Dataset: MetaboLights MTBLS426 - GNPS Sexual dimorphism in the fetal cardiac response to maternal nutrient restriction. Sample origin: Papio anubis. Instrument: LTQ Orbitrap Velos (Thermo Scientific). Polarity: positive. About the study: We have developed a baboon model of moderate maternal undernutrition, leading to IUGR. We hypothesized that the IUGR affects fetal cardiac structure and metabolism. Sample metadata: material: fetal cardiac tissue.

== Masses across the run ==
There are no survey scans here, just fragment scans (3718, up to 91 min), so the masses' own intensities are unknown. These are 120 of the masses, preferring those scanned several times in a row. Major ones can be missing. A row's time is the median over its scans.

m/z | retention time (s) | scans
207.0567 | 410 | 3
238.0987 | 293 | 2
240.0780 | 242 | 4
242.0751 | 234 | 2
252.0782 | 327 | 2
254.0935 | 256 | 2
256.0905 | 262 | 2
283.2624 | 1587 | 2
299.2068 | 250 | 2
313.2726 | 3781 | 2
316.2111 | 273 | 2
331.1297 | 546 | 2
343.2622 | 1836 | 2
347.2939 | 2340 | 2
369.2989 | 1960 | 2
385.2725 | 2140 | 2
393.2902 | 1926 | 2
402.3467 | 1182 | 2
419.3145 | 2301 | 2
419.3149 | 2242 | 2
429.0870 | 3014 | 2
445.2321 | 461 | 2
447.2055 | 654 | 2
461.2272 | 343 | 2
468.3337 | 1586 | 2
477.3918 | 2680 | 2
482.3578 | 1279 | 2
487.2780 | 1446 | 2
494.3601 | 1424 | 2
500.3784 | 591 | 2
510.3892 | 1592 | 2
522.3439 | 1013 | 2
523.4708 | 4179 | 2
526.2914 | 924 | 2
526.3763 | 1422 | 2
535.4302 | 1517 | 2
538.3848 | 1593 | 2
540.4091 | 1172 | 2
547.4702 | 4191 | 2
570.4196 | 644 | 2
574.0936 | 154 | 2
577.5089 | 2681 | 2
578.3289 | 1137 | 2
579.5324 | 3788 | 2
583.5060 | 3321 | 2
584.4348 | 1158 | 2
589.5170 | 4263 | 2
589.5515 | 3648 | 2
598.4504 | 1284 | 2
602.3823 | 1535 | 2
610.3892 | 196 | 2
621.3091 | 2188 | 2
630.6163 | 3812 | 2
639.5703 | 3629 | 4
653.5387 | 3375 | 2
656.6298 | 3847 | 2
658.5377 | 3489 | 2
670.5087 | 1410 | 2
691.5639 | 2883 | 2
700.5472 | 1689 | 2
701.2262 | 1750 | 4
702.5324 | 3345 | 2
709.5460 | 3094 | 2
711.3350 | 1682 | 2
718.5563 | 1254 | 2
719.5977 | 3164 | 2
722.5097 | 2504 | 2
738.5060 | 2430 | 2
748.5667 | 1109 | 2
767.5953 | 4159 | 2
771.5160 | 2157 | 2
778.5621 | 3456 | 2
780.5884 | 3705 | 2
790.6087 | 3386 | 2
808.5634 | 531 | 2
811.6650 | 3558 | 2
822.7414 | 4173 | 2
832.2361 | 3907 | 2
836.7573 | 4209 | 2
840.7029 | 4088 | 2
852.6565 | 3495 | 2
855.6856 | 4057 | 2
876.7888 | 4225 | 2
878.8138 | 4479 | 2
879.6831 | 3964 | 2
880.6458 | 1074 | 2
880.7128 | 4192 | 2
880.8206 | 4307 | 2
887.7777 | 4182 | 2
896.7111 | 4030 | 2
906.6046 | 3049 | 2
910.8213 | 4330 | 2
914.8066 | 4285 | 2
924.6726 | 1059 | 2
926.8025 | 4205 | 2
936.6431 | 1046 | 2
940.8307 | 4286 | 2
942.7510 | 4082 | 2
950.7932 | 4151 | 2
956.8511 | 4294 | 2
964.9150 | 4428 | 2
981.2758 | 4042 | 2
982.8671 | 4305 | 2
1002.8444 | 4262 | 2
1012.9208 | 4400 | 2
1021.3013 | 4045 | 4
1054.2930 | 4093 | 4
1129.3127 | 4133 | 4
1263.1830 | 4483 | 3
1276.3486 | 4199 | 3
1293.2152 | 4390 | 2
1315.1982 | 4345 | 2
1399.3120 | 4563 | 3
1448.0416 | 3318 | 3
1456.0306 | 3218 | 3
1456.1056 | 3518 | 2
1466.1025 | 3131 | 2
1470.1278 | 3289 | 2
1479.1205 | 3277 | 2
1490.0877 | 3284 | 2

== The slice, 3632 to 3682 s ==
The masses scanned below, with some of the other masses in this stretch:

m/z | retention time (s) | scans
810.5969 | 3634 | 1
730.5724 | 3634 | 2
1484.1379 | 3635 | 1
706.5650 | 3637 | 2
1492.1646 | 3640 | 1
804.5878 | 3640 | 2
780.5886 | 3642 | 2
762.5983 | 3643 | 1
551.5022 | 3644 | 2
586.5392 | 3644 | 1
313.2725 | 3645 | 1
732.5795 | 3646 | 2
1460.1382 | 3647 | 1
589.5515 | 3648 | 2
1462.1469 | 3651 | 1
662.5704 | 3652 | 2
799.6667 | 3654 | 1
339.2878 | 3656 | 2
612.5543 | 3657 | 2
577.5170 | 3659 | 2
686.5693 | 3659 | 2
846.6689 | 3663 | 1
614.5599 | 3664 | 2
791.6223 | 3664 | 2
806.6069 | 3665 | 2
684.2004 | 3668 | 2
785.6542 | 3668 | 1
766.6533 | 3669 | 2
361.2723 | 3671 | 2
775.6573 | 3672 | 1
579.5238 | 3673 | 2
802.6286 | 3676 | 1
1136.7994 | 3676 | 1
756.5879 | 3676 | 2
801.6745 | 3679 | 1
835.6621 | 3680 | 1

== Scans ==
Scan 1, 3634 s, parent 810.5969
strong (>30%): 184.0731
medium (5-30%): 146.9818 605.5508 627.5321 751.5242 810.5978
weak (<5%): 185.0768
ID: Composition C44H86NNaO8P+; not identified further. Estimated probability 0.95. Class: Glycerophospholipids.
Peaks: 810.5978 precursor | 751.5242 C41H77NaO8P+ loss of C3H9N | 605.5508 C39H73O4+ | 146.9818 C2H5NaO4P+

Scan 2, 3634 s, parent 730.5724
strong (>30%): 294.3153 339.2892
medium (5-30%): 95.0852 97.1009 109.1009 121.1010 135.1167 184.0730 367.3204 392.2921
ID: Composition C41H81NO7P+; not identified further. Estimated probability 1.00. Class: Glycerophospholipids.
Peaks: 367.3204 C23H43O3+ | 339.2892 C21H39O3+ | 294.3153 C20H40N+ | 184.0730 C5H15NO4P+ | 135.1167 C10H15+ | 121.1010 C9H13+ | 109.1009 C8H13+ | 97.1009 C7H13+ | 95.0852 C7H11+

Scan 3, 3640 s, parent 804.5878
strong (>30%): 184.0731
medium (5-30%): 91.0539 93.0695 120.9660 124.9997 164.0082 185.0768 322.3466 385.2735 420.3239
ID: Composition C47H83NO7P+; not identified further. Estimated probability 1.00.
Peaks: 385.2735 C25H37O3+ | 322.3466 C22H44N+ | 184.0731 C5H15NO4P+ | 124.9997 C2H6O4P+ | 93.0695 C7H9+ | 91.0539 C7H7+

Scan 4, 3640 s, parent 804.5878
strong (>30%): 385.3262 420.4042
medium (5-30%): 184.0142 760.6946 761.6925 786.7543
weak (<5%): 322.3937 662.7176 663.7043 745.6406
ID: Composition C47H83NO7P+; not identified further. A better scan would help confirm this. Some main peaks are unassigned, so the spectrum may be mixed.

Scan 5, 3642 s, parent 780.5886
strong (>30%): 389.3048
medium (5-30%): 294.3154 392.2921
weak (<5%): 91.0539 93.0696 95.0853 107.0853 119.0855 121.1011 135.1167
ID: Composition C45H83NO7P+; not identified further. Estimated probability 1.00.
Peaks: 389.3048 C25H41O3+ | 294.3154 C20H40N+ | 121.1011 C9H13+ | 95.0853 C7H11+

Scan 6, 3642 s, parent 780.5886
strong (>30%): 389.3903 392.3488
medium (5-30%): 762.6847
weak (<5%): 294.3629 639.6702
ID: Tentative composition C45H83NO7P+. A better scan would help confirm this.

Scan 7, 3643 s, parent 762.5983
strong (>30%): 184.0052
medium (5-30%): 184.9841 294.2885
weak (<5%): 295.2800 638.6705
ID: Tentative composition C42H85NO8P+. Some main peaks are unassigned, so the spectrum may be mixed.

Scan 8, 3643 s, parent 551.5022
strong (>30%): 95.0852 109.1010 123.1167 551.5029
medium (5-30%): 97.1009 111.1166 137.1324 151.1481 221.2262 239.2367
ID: Composition C35H67O4+; not identified further. Estimated probability 1.00. Class: Glycerolipids.
Peaks: 551.5029 precursor | 239.2367 C16H31O+ | 221.2262 C16H29+ | 151.1481 C11H19+ | 137.1324 C10H17+ | 123.1167 C9H15+ | 111.1166 C8H15+ | 109.1010 C8H13+ | 97.1009 C7H13+ | 95.0852 C7H11+

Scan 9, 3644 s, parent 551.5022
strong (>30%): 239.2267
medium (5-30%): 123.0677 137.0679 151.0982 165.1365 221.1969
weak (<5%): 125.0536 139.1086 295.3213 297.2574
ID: Tentative composition C36H63N4+. Some main peaks are unassigned, so the spectrum may be mixed.

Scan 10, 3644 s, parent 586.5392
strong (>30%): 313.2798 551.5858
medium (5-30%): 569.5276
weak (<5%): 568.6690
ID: Composition C35H72NO5+; not identified further. Some main peaks are unassigned, so the spectrum may be mixed.

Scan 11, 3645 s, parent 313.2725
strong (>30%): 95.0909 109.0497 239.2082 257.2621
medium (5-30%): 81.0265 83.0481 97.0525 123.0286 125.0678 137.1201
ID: Composition C19H37O3+; not identified further. A better scan would help confirm this. Some main peaks are unassigned, so the spectrum may be mixed.

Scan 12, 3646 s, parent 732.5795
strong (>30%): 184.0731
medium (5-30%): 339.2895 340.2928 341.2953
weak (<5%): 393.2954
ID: Tentative composition C41H81NO7P+. What was isolated is the M+2 isotope of that ion. Estimated probability 0.67.

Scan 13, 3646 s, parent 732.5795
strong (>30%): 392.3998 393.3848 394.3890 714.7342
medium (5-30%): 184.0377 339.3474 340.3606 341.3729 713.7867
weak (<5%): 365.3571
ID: Tentative composition C41H81NO7P+. What was isolated is the M+2 isotope of that ion.

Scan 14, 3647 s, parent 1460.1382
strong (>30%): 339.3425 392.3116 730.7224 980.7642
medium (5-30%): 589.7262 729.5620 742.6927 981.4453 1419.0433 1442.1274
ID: Tentative composition C82H161N2O14P2+. This ion alone may not settle the call. Some main peaks are unassigned, so the spectrum may be mixed.

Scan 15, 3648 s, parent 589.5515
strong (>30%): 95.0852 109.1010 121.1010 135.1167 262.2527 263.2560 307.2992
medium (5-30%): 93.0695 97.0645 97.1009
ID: Ion C39H73O3+, likely [M+H]+ of C39H72O3; structure open. Estimated probability 0.86.
Peaks: 307.2992 C21H39O+ | 135.1167 C10H15+ | 121.1010 C9H13+ | 109.1010 C8H13+ | 97.1009 C7H13+ | 97.0645 C6H9O+ | 95.0852 C7H11+ | 93.0695 C7H9+

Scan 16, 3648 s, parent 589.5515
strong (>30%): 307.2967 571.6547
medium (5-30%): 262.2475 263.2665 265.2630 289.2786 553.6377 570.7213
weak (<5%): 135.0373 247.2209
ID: Composition C39H73O3+; not identified further. A better scan would help confirm this. Some main peaks are unassigned, so the spectrum may be mixed.

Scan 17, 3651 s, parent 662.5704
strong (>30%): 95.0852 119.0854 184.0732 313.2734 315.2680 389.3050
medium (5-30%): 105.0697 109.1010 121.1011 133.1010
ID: [M+NH4]+ of DG 16:0_22:4, C41H72O5; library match, given at the level the spectrum supports.
Peaks: 389.3050 C25H41O3+ | 315.2680 C22H35O+ | 313.2734 C19H37O3+ | 133.1010 C10H13+ | 121.1011 C9H13+ | 119.0854 C9H11+ | 109.1010 C8H13+ | 105.0697 C8H9+ | 95.0852 C7H11+

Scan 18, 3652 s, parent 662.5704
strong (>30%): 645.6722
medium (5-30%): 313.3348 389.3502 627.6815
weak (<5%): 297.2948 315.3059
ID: Composition C41H76NO5+; not identified further. A better scan would help confirm this. Some main peaks are unassigned, so the spectrum may be mixed.

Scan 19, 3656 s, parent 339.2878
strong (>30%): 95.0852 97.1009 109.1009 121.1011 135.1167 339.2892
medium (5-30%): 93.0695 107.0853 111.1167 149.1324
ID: Composition C21H39O3+; not identified further. Possibly formed in the source. Estimated probability 1.00.
Peaks: 339.2892 precursor | 149.1324 C11H17+ loss of C10H22O3 | 135.1167 C10H15+ | 121.1011 C9H13+ | 111.1167 C8H15+ | 109.1009 C8H13+ | 107.0853 C8H11+ | 97.1009 C7H13+ | 95.0852 C7H11+ | 93.0695 C7H9+

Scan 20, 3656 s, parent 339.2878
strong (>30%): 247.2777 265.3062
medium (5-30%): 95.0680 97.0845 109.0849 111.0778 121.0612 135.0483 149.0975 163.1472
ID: Composition C21H39O3+; not identified further. A better scan would help confirm this. Some main peaks are unassigned, so the spectrum may be mixed.

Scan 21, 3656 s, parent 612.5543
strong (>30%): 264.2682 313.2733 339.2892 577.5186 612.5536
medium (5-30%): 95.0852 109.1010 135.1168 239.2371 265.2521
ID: Composition C37H74NO5+; not identified further. Estimated probability 1.00.
Peaks: 612.5536 precursor | 577.5186 C37H69O4+ loss of H2O + NH3 | 339.2892 C21H39O3+ | 313.2733 C19H37O3+ | 265.2521 C18H33O+ | 264.2682 C18H34N+ | 239.2371 C16H31O+ | 135.1168 C10H15+ | 109.1010 C8H13+ | 95.0852 C7H11+

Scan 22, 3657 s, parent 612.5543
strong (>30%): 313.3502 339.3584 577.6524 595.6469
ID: Tentative composition C37H74NO5+. Some main peaks are unassigned, so the spectrum may be mixed.

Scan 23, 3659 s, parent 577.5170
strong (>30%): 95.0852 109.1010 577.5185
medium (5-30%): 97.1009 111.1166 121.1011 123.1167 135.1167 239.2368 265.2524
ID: Composition C37H69O4+; not identified further. Estimated probability 1.00.
Peaks: 577.5185 precursor | 265.2524 C18H33O+ | 239.2368 C16H31O+ | 135.1167 C10H15+ | 123.1167 C9H15+ | 121.1011 C9H13+ | 111.1166 C8H15+ | 109.1010 C8H13+ | 97.1009 C7H13+ | 95.0852 C7H11+

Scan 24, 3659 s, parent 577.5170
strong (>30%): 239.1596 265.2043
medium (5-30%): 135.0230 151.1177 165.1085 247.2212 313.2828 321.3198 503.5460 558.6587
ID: Composition C37H69O4+; not identified further. A better scan would help confirm this. Some main peaks are unassigned, so the spectrum may be mixed.

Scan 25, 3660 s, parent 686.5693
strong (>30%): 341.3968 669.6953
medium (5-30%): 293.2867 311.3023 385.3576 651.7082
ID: Composition C43H76NO5+; not identified further. A better scan would help confirm this. Some main peaks are unassigned, so the spectrum may be mixed.

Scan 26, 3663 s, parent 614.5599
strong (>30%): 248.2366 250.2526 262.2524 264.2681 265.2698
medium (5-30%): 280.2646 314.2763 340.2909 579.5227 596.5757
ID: Tentative composition C37H74NO5+. What was isolated is the M+2 isotope of that ion. Estimated probability 0.75.

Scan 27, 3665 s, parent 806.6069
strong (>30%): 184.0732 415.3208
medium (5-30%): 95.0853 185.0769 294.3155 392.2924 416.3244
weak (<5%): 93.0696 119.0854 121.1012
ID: Tentative composition C47H85NO7P+. Estimated probability 0.69.
Peaks: 415.3208 C27H43O3+ | 294.3155 C20H40N+ | 184.0732 C5H15NO4P+ | 121.1012 C9H13+ | 119.0854 C9H11+ | 95.0853 C7H11+ | 93.0696 C7H9+

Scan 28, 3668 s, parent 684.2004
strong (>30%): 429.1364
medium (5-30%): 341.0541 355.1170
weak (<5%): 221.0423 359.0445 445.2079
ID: Reads as siloxane background ion. A better scan would help confirm this. Estimated probability 0.93.

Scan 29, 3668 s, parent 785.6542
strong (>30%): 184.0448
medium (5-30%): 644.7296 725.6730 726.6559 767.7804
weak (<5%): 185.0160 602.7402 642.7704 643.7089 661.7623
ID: Tentative composition C45H90N2O6P+. A better scan would help confirm this.

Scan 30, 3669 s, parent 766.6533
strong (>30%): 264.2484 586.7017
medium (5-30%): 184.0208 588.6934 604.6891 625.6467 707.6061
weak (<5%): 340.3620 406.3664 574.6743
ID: Composition C46H88NO7+; not identified further. A better scan would help confirm this. Some main peaks are unassigned, so the spectrum may be mixed.

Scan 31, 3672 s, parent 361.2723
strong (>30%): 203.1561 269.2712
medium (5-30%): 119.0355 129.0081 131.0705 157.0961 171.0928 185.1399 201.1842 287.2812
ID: Tentative composition C23H37O3+. Some main peaks are unassigned, so the spectrum may be mixed.

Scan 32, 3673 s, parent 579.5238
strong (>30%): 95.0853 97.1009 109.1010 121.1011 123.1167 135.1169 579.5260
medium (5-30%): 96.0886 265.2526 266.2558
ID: Small ions: 135.1169 C10H15+, 123.1167 C9H15+, 121.1011 C9H13+, 109.1010 C8H13+, 97.1009 C7H13+, 95.0853 C7H11+.

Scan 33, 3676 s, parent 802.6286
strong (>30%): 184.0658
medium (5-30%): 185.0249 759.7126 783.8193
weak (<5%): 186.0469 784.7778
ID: Tentative composition C45H89NO8P+.

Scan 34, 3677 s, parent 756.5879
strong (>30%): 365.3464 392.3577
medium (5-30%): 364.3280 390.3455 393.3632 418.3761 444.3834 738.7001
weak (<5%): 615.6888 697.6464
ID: Composition C43H83NO7P+; not identified further. Estimated probability 0.98. Class: Glycerophospholipids. A better scan would help confirm this.
Peaks: 444.3834 C29H50NO2+

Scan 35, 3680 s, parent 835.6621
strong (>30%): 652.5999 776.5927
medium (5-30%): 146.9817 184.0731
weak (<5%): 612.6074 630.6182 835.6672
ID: [M+Na]+ of SM 42:2;O2, C47H93N2O6P. Estimated probability 0.94.
Peaks: 835.6672 precursor | 776.5927 C44H84NNaO6P+ loss of C3H9N | 146.9817 C2H5NaO4P+

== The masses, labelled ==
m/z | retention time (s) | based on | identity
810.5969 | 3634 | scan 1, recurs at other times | C44H86NNaO8P+ (perhaps background, or a peak's tail)
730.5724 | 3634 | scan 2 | C41H81NO7P+
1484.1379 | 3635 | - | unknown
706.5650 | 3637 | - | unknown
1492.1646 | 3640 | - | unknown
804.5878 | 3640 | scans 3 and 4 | C47H83NO7P+
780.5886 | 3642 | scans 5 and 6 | C45H83NO7P+
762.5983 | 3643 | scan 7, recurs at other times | tentatively C42H85NO8P+ (the spectrum may be mixed) (perhaps background, or a peak's tail)
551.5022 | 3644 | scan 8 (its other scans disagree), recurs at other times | C35H67O4+ (perhaps background, or a peak's tail)
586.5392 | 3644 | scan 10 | probably C35H72NO5+ (the spectrum may be mixed)
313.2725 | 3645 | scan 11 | probably C19H37O3+ (the spectrum may be mixed)
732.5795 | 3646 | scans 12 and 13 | perhaps an isotope peak of C41H81NO7P+
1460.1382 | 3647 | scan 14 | tentatively C82H161N2O14P2+ (the spectrum may be mixed)
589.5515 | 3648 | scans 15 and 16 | probably C39H72O3 [M+H]+
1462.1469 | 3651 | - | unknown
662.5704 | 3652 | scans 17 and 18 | putatively DG 16:0_22:4, C41H72O5 [M+NH4]+
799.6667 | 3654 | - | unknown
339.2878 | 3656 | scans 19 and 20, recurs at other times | C21H39O3+ (perhaps background, or a peak's tail)
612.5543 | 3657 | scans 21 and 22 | C37H74NO5+
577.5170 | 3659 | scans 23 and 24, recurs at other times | C37H69O4+ (perhaps background, or a peak's tail)
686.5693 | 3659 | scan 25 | probably C43H76NO5+ (the spectrum may be mixed)
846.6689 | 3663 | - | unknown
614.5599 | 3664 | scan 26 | perhaps an isotope peak of C37H74NO5+
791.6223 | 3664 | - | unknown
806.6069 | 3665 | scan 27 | tentatively C47H85NO7P+
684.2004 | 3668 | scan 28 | probably a siloxane background ion
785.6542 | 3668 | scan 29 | tentatively C45H90N2O6P+
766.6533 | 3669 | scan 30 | probably C46H88NO7+ (the spectrum may be mixed)
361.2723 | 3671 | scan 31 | tentatively C23H37O3+ (the spectrum may be mixed)
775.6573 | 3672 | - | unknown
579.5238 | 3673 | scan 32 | unknown
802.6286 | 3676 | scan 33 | tentatively C45H89NO8P+
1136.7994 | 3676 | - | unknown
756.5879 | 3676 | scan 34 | probably C43H83NO7P+
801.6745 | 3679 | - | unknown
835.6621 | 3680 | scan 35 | SM 42:2;O2, C47H93N2O6P [M+Na]+